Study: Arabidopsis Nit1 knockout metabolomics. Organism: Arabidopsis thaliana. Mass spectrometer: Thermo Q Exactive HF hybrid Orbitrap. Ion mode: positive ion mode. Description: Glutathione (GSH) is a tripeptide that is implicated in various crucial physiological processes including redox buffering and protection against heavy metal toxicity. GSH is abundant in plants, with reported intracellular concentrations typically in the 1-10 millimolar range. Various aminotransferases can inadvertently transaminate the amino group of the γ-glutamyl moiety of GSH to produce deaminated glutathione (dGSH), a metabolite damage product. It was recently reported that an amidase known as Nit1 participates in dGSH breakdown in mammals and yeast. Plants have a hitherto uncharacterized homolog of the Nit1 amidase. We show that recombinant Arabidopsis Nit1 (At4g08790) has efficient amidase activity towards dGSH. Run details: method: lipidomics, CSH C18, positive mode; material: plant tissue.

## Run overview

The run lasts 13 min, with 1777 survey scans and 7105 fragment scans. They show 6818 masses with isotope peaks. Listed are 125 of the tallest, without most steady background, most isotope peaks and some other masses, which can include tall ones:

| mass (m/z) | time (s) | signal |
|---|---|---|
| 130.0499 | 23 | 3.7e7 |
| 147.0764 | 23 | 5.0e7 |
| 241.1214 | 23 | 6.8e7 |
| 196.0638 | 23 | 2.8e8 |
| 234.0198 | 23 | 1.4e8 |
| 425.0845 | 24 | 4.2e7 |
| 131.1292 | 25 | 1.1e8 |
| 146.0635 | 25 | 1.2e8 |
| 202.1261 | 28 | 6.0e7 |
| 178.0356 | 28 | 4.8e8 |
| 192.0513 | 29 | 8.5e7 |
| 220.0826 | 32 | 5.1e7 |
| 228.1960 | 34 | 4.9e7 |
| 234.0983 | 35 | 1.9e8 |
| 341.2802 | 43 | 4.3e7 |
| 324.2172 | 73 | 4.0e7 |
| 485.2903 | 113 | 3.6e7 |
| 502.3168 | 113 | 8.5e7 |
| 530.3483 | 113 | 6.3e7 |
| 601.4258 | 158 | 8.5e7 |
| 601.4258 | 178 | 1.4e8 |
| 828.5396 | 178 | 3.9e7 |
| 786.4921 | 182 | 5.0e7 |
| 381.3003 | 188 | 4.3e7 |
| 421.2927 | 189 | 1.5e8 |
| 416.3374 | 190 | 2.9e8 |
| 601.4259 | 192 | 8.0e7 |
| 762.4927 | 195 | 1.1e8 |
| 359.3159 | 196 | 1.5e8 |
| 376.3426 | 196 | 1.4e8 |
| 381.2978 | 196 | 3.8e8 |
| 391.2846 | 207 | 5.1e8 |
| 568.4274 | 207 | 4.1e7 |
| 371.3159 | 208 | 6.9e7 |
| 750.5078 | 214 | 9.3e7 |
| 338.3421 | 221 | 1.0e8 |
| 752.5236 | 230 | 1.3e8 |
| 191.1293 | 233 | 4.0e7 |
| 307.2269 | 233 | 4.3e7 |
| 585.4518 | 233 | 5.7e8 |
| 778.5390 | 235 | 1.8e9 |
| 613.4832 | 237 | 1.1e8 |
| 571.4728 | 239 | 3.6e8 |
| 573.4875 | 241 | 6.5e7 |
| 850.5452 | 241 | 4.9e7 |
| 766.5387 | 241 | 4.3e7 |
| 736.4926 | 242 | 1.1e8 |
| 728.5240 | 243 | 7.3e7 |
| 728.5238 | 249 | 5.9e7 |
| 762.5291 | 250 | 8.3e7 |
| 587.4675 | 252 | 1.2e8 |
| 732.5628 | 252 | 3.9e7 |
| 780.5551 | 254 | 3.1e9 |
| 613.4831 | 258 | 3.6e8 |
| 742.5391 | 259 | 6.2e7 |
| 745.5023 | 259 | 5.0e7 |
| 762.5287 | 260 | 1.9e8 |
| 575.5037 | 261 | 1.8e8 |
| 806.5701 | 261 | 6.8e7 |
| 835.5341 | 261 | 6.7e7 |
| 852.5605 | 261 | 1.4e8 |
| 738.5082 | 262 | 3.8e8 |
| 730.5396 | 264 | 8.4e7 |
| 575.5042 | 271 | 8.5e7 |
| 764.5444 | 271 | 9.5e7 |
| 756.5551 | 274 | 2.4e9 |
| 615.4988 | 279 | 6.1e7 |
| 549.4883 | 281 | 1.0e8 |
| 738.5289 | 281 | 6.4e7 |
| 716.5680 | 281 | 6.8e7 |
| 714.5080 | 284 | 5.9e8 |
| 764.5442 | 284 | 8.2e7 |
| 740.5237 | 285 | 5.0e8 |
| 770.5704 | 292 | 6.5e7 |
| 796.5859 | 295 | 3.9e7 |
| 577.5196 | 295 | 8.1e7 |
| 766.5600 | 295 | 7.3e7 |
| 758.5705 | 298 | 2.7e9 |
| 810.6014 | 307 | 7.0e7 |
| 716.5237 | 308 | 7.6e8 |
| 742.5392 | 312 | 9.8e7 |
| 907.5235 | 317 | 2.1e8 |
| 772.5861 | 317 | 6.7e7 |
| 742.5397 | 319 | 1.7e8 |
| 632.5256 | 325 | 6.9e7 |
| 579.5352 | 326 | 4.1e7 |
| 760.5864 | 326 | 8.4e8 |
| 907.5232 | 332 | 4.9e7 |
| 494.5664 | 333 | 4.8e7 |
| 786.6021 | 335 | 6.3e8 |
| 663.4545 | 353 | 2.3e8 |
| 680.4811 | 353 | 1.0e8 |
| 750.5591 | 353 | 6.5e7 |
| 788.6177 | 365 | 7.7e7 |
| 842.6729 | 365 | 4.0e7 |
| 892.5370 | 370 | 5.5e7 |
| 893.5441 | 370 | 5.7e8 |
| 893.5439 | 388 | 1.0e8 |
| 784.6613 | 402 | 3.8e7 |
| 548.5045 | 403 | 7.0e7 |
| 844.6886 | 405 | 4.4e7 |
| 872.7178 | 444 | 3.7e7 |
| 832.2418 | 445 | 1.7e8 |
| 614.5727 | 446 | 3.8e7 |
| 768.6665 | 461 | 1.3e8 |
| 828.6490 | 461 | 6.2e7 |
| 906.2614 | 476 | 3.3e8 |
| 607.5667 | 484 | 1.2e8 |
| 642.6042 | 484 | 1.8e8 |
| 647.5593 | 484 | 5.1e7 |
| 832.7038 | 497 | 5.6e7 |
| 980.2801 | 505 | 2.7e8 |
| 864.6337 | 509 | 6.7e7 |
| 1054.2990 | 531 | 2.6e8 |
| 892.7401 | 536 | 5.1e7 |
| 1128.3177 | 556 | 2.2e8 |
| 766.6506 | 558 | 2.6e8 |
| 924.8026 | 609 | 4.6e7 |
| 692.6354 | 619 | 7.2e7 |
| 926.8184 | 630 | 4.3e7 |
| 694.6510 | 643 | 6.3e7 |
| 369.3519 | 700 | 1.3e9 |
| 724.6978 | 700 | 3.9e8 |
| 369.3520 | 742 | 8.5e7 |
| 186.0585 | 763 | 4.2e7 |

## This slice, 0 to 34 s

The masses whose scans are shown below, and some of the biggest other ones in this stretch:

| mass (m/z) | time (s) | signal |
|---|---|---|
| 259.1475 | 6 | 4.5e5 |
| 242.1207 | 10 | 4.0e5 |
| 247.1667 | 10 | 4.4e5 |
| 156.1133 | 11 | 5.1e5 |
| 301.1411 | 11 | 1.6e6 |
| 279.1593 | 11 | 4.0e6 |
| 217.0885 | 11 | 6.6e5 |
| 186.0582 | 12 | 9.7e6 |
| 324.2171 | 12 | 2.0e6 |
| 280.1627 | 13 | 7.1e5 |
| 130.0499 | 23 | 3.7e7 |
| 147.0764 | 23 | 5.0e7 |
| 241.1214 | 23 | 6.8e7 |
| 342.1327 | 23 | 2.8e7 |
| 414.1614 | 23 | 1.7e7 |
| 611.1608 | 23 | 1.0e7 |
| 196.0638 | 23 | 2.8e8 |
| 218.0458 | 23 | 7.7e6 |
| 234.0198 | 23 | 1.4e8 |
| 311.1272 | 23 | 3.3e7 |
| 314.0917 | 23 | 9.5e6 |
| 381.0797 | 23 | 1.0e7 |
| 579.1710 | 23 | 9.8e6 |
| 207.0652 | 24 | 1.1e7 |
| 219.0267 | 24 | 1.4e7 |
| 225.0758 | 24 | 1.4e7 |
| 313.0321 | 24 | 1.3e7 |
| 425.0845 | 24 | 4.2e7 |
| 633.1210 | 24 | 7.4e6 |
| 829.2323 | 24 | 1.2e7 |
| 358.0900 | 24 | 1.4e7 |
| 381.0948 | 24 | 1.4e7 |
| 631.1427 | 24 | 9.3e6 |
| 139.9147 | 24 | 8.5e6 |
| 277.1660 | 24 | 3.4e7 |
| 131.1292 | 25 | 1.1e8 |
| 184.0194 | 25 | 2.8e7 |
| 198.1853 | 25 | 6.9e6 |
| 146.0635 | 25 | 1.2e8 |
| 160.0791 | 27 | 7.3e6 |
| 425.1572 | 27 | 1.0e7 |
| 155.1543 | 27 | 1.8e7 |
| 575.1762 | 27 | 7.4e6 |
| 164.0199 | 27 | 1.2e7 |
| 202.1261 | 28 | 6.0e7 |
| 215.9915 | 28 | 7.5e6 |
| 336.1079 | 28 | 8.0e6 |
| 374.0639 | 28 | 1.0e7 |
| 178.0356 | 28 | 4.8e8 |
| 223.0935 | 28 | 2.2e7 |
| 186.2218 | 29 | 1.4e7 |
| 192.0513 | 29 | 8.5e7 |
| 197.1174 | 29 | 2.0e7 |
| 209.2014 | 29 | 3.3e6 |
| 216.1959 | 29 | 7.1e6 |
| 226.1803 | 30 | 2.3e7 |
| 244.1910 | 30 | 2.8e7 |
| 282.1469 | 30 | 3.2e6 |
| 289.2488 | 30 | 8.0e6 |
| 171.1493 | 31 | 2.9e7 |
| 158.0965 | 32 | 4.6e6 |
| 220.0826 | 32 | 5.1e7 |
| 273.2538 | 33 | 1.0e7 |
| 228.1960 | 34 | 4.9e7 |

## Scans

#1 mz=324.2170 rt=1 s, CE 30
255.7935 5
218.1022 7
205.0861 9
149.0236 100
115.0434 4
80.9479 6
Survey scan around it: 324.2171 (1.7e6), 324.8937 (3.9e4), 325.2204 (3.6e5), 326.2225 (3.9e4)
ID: C18H30NO4+; most likely C18H26O4 as [M+NH4]+. No structure assigned.
Candidates for C18H26O4 [M+NH4]+, with the chance of each: 0.12 1-O-butyl 2-O-hexyl benzene-1,2-dicarboxylate, CCCCCCOC(=O)c1ccccc1C(=O)OCCCC | 0.88 something else
Fragment ions: m/z 149.0236 C8H5O3+

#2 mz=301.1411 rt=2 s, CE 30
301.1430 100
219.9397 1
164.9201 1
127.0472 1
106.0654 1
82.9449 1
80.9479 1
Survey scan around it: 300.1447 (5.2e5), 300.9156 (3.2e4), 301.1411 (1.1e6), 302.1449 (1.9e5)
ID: Ion formula C16H22NaO4+; adduct and structure open. Another ion of the same compound would help confirm this.

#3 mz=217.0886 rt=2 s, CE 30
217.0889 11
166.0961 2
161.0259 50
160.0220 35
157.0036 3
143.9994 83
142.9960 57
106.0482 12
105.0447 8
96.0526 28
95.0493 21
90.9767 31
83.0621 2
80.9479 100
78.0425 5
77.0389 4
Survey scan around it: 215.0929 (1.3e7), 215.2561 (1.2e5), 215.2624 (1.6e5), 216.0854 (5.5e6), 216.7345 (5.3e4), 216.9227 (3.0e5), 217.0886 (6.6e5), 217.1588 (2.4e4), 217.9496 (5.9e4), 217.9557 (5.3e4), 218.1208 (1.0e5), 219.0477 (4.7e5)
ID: Losses from the precursor: C4H8 to 161.0259. Small ions: 95.0493 C6H7O+.

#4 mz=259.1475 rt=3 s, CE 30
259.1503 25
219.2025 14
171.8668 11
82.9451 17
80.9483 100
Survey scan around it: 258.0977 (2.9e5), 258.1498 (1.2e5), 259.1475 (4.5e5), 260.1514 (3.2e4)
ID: Best ion formula, uncertain: C12H23N2O2S+. Another ion of the same compound would help confirm this.

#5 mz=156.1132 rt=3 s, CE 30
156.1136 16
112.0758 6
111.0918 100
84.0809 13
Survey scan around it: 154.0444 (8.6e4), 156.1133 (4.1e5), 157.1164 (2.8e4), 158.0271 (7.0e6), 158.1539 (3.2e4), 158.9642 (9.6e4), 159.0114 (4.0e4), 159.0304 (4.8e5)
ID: C7H14N3O+; most likely C7H13N3O as [M+H]+. No structure assigned.
Fragment ions: m/z 84.0809 C5H10N+ loss of C2H4N2O | m/z 111.0918 C6H11N2+ loss of CH3NO | m/z 112.0758 C6H10NO+ loss of CH4N2 | m/z 156.1136 precursor

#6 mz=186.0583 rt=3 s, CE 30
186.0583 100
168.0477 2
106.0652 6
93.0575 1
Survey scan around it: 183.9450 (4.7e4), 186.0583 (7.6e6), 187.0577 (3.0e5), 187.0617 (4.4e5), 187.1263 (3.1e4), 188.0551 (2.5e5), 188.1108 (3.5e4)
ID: Best ion formula, uncertain: C8H12NO2S+. This spectrum alone may not be enough to confirm it.
Fragment ions: m/z 93.0575 C6H7N+• | m/z 106.0652 C7H8N+ loss of CH4O2S | m/z 168.0477 C8H10NOS+ loss of H2O | m/z 186.0583 precursor

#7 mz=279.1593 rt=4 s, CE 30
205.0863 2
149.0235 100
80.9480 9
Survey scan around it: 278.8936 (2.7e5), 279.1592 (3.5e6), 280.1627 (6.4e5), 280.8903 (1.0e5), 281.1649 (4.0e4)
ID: C16H23O4+; most likely C16H22O4 as [M+H]+. No structure assigned.
Candidates for C16H22O4 [M+H]+, with the chance of each: 0.44 Dibutyl phthalate, CCCCOC(=O)c1ccccc1C(=O)OCCCC | 0.56 something else
Fragment ions: m/z 149.0235 C8H5O3+ loss of C8H18O

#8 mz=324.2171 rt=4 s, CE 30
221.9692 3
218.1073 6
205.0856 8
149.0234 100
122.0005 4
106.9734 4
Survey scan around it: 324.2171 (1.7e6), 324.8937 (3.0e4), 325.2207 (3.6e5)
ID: Tentatively 2-O-(3-methylbutyl) 1-O-pentyl benzene-1,2-dicarboxylate, CCCCCOC(=O)c1ccccc1C(=O)OCCC(C)C or a related isomer (C18H26O4, [M+NH4]+). Likely class: Benzene and substituted derivatives.
Fragment ions: m/z 149.0234 C8H5O3+

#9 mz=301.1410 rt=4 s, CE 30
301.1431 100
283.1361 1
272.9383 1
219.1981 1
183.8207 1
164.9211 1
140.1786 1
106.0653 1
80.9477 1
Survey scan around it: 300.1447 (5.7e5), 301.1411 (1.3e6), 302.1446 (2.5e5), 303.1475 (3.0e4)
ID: Ion formula C16H22NaO4+; adduct and structure open. Another ion of the same compound would help confirm this.

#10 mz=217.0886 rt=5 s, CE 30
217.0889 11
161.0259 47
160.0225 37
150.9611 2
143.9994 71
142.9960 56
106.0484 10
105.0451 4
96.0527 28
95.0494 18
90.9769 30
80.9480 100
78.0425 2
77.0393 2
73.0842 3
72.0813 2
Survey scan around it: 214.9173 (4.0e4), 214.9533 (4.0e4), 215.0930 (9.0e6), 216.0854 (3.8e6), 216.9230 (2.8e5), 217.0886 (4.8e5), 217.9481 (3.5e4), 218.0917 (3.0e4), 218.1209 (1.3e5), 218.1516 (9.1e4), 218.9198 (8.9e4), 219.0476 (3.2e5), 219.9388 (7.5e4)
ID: Losses from the precursor: C4H8 to 161.0259. Small ions: 95.0494 C6H7O+.

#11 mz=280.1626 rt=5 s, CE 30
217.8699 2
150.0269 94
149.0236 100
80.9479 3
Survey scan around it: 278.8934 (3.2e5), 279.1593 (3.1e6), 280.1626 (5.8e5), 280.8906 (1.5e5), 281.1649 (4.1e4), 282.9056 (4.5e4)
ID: Ion formula C16H23O4+; adduct and structure open. The selected precursor is its M+1 isotope peak.

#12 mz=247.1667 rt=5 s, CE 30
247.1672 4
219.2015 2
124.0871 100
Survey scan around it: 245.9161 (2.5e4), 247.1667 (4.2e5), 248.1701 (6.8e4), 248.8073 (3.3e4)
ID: Best ion formula, uncertain: C12H19N6+.
Fragment ions: m/z 124.0871 C6H10N3+ loss of C6H9N3 | m/z 247.1672 precursor

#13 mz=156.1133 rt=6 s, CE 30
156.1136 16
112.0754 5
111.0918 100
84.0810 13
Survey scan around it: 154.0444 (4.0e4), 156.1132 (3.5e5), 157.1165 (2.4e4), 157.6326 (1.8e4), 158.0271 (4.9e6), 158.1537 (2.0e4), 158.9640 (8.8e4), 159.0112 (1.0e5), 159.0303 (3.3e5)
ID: C7H14N3O+; most likely C7H13N3O as [M+H]+. No structure assigned.
Fragment ions: m/z 84.0810 C5H10N+ loss of C2H4N2O | m/z 111.0918 C6H11N2+ loss of CH3NO | m/z 112.0754 C6H10NO+ loss of CH4N2 | m/z 156.1136 precursor

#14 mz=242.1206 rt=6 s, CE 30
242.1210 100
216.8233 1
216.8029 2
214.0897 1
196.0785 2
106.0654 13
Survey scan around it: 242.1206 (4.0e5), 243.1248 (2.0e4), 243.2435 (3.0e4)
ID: C12H20NO2S+; most likely C12H19NO2S as [M+H]+. No structure assigned. A better scan would help confirm this.
Fragment ions: m/z 106.0654 C7H8N+ loss of C5H12O2S | m/z 196.0785 C10H14NOS+ loss of C2H6O | m/z 214.0897 C10H16NO2S+ loss of C2H4 | m/z 242.1210 precursor

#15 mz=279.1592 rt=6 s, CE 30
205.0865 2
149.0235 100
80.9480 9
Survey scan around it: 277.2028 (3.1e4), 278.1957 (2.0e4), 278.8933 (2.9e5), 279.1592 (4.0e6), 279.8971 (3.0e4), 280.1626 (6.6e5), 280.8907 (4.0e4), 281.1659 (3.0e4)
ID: C16H23O4+; most likely C16H22O4 as [M+H]+. No structure assigned.
Candidates for C16H22O4 [M+H]+, with the chance of each: 0.38 Dibutyl phthalate, CCCCOC(=O)c1ccccc1C(=O)OCCCC | 0.05 Diisobutyl phthalate, CC(C)COC(=O)c1ccccc1C(=O)OCC(C)C | 0.04 Octyl hydrogen phthalate, CCCCCCCCOC(=O)c1ccccc1C(=O)O | 0.53 something else
Fragment ions: m/z 149.0235 C8H5O3+ loss of C8H18O

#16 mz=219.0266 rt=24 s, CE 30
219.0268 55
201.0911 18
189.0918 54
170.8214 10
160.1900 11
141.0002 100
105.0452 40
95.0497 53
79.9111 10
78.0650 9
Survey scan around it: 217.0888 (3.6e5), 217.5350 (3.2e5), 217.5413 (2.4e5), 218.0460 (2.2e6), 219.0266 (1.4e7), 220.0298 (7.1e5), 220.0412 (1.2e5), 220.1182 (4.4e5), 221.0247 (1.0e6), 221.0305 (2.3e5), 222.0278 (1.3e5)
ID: Small ions: 95.0497 C6H7O+.

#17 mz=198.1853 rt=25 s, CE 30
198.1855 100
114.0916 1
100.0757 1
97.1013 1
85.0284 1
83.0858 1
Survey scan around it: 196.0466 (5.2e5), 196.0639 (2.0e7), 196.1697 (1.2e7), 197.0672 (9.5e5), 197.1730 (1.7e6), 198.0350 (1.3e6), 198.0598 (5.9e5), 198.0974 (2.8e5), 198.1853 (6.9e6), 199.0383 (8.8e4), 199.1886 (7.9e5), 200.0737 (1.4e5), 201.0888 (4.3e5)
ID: C12H24NO+; most likely C12H23NO as [M+H]+. No structure assigned.
Candidates for C12H23NO [M+H]+, with the chance of each: 0.23 Azacyclotridecan-2-one, O=C1CCCCCCCCCCCN1 | 0.05 3-octylpyrrolidin-2-one, CCCCCCCCC1CCNC1=O | 0.72 something else
Fragment ions: m/z 83.0858 C6H11+ loss of C6H13NO | m/z 97.1013 C7H13+ loss of C5H11NO | m/z 100.0757 C5H10NO+ loss of C7H14 | m/z 114.0916 C6H12NO+ loss of C6H12 | m/z 198.1855 precursor

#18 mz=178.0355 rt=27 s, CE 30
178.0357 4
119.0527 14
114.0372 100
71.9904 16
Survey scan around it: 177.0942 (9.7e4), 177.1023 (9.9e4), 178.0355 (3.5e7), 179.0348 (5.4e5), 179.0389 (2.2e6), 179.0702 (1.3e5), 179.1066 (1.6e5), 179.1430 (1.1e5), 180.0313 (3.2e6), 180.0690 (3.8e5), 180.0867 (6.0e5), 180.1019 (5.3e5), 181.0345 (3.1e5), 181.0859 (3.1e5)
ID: Ion formula C6H12NOS2+; adduct and structure open. Likely class: Sulfoxides. May be an in-source fragment.
Fragment ions: m/z 71.9904 C2H2NS+ loss of C4H10OS | m/z 114.0372 C5H8NS+ loss of CH4OS | m/z 119.0527 C5H11OS+ loss of CHNS | m/z 178.0357 precursor

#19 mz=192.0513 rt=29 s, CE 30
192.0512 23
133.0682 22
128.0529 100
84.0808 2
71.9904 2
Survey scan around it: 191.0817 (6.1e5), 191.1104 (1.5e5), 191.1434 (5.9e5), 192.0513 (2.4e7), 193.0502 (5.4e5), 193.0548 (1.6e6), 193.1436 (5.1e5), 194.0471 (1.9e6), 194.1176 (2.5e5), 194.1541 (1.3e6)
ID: Ion formula C7H14NOS2+; adduct and structure open.
Fragment ions: m/z 128.0529 C6H10NS+ loss of CH4OS | m/z 133.0682 C6H13OS+ loss of CHNS | m/z 192.0512 precursor

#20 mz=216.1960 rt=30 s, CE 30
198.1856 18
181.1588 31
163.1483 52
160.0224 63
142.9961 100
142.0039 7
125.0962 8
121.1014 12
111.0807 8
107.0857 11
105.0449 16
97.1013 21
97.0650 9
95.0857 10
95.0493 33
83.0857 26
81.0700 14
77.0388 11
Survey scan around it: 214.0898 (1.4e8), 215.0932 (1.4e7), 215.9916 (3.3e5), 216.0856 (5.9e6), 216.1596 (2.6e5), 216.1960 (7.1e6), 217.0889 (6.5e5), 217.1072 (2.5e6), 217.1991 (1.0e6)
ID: Best ion formula, uncertain: C12H26NO2+. The spectrum may be mixed.
Fragment ions: m/z 77.0388 C6H5+ | m/z 81.0700 C6H9+ | m/z 83.0857 C6H11+ loss of C6H15NO2 | m/z 95.0493 C6H7O+ | m/z 95.0857 C7H11+ | m/z 97.0650 C6H9O+ | m/z 97.1013 C7H13+ loss of C5H13NO2 | m/z 107.0857 C8H11+ | m/z 111.0807 C7H11O+ | m/z 121.1014 C9H13+ | m/z 163.1483 C12H19+ loss of 2 H2O + NH3 | m/z 181.1588 C12H21O+ loss of H2O + NH3 | m/z 198.1856 C12H24NO+ loss of H2O

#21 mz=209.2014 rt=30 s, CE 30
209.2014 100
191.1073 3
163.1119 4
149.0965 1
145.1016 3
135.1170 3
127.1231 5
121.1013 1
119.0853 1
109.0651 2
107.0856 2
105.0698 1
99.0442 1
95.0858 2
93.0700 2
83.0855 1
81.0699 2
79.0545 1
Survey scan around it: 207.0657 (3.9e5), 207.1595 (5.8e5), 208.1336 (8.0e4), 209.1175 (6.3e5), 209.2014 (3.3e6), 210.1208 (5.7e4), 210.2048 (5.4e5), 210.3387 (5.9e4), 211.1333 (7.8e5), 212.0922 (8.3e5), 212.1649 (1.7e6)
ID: C13H25N2+; most likely C13H24N2 as [M+H]+. No structure assigned.
Fragment ions: m/z 79.0545 C6H7+ loss of C7H18N2 | m/z 81.0699 C6H9+ loss of C7H16N2 | m/z 83.0855 C6H11+ loss of C7H14N2 | m/z 93.0700 C7H9+ loss of C6H16N2 | m/z 95.0858 C7H11+ loss of C6H14N2 | m/z 105.0698 C8H9+ | m/z 107.0856 C8H11+ loss of C5H14N2 | m/z 121.1013 C9H13+ loss of C4H12N2 | m/z 127.1231 C7H15N2+ loss of C6H10 | m/z 135.1170 C10H15+ loss of C3H10N2 | m/z 209.2014 precursor

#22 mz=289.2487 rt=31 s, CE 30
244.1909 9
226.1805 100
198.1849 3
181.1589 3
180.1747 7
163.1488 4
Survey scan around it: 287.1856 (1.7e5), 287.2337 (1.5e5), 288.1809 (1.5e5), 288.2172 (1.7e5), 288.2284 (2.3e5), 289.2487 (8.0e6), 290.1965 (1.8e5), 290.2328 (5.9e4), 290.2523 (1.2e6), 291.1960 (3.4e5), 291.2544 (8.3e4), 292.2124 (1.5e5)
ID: Best ion formula, uncertain: C15H33N2O3+.
Fragment ions: m/z 180.1747 C12H22N+ | m/z 226.1805 C13H24NO2+ | m/z 244.1909 C13H26NO3+ loss of C2H7N

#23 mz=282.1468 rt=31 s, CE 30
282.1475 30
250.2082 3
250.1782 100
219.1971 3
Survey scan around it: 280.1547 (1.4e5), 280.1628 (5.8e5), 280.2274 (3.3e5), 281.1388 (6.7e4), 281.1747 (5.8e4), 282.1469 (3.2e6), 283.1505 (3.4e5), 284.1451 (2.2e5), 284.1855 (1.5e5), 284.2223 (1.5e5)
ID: Ion formula C13H25KNO3+; adduct and structure open. Another ion of the same compound would help confirm this. Some main peaks are unassigned, so the spectrum may be mixed.

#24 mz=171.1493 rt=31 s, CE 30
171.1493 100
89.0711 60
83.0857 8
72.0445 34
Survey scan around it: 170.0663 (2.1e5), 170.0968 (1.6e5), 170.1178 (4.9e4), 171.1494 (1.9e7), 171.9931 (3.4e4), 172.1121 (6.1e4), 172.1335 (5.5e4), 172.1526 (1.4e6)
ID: C9H19N2O+; most likely C9H18N2O as [M+H]+. No structure assigned.
Candidates for C9H18N2O [M+H]+, with the chance of each: 0.28 3-Cyclohexyl-1,1-dimethylurea, CN(C)C(=O)NC1CCCCC1 | 0.72 something else
Fragment ions: m/z 72.0445 C3H6NO+ loss of C6H13N | m/z 83.0857 C6H11+ loss of C3H8N2O | m/z 89.0711 C3H9N2O+ loss of C6H10 | m/z 171.1493 precursor

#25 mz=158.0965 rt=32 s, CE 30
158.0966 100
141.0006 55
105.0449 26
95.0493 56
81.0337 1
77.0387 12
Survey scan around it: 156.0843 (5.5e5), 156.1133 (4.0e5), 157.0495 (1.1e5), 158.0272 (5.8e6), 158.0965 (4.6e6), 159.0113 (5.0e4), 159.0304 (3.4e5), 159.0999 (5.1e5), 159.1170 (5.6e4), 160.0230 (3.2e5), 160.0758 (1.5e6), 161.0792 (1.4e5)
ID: Small ions: 77.0387 C6H5+. The spectrum may be mixed.

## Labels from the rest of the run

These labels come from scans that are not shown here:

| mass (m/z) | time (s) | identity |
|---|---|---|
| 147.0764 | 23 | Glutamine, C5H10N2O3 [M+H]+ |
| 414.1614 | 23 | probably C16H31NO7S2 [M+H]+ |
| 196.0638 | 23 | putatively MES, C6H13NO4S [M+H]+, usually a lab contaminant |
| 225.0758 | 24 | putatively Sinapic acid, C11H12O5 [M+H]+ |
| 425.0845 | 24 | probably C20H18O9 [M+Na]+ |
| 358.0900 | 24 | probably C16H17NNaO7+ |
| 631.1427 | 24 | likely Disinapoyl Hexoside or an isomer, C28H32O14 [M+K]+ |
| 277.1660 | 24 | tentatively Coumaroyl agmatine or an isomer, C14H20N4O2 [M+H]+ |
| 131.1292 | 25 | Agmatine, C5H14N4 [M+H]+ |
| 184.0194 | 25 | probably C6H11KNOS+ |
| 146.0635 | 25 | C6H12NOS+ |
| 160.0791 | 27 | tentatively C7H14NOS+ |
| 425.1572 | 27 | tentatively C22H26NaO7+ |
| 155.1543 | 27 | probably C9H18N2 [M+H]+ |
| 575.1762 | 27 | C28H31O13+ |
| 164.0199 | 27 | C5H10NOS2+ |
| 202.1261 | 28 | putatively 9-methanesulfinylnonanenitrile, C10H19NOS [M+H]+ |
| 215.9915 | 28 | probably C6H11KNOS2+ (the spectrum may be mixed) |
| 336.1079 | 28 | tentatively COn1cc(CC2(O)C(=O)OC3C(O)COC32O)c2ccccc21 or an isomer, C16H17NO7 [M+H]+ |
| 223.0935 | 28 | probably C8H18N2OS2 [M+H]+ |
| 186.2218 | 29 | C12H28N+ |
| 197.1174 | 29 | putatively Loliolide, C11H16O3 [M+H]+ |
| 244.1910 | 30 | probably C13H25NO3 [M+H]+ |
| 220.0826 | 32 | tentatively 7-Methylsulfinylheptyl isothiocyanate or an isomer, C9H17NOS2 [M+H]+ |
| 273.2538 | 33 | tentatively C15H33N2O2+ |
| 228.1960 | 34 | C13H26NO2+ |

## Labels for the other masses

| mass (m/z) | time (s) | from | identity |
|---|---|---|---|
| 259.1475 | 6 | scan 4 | tentatively C12H23N2O2S+ |
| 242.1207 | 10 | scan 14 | probably C12H19NO2S [M+H]+ |
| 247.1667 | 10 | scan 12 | tentatively C12H19N6+ |
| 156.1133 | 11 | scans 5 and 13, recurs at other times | probably C7H13N3O [M+H]+ (perhaps background, or a peak's tail) |
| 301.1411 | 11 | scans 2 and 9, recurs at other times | probably C16H22NaO4+ (perhaps background, or a peak's tail) |
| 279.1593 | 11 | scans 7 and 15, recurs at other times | probably C16H22O4 [M+H]+ (perhaps background, or a peak's tail) |
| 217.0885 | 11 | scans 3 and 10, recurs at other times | unknown (perhaps background, or a peak's tail) |
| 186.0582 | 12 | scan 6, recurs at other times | tentatively C8H12NO2S+ (perhaps background, or a peak's tail) |
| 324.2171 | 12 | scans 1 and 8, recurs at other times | tentatively 2-O-(3-methylbutyl) 1-O-pentyl benzene-1,2-dicarboxylate or an isomer, C18H26O4 [M+NH4]+, usually a lab contaminant (perhaps background, or a peak's tail) |
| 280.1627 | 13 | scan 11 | perhaps an isotope peak of C16H23O4+ |
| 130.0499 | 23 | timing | probably [M+H-NH3]+ of the molecule that gives 147.0764 (Glutamine) |
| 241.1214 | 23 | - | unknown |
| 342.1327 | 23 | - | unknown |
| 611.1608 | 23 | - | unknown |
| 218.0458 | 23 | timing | probably [M+Na]+ of the molecule that gives 196.0638 (putatively MES), usually a lab contaminant |
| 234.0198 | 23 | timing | probably [M+K]+ of the molecule that gives 196.0638 (putatively MES), usually a lab contaminant |
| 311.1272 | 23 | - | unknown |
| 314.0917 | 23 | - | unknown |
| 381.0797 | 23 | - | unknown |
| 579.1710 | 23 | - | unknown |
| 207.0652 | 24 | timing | probably [M+H-H2O]+ of the molecule that gives 225.0758 (putatively Sinapic acid) |
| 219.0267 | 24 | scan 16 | unknown |
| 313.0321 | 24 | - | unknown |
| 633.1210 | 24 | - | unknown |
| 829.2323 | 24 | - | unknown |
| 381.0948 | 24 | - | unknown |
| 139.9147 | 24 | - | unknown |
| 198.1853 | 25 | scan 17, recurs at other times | probably C12H23NO [M+H]+ (perhaps background, or a peak's tail) |
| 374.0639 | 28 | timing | probably [M+K]+ of the molecule that gives 336.1079 (tentatively COn1cc(CC2(O)C(=O)OC3C(O)COC32O)c2ccccc21 or an isomer) |
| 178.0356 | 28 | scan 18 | C6H12NOS2+ |
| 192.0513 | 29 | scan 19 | C7H14NOS2+ |
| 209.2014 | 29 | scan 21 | probably C13H24N2 [M+H]+ |
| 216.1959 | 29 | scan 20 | tentatively C12H26NO2+ (the spectrum may be mixed) |
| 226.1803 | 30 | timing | probably [M+H-H2O]+ of the molecule that gives 244.1910 (C13H25NO3) |
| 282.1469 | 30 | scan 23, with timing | probably [M+K]+ of the molecule that gives 244.1910 (C13H25NO3) |
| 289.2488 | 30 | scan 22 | tentatively C15H33N2O3+ |
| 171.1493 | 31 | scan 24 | probably C9H18N2O [M+H]+ |
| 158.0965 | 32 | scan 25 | unknown |

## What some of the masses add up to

- At 23 s, 2 masses probably come from one molecule, Glutamine (C5H10N2O3): 147.0764 [M+H]+ and 130.0499 [M+H-NH3]+.
- At 23 s, 3 masses probably come from one molecule, putatively MES (C6H13NO4S), usually a lab contaminant: 196.0638 [M+H]+, 218.0458 [M+Na]+ and 234.0198 [M+K]+.
- At 24 s, 2 masses probably come from one molecule, putatively Sinapic acid (C11H12O5): 225.0758 [M+H]+ and 207.0652 [M+H-H2O]+.
- At 28 s, 2 masses probably come from one molecule, tentatively COn1cc(CC2(O)C(=O)OC3C(O)COC32O)c2ccccc21 or an isomer (C16H17NO7): 336.1079 [M+H]+ and 374.0639 [M+K]+.
- At 30 s, 3 masses probably come from one molecule, C13H25NO3: 244.1910 [M+H]+, 282.1469 [M+K]+ and 226.1803 [M+H-H2O]+.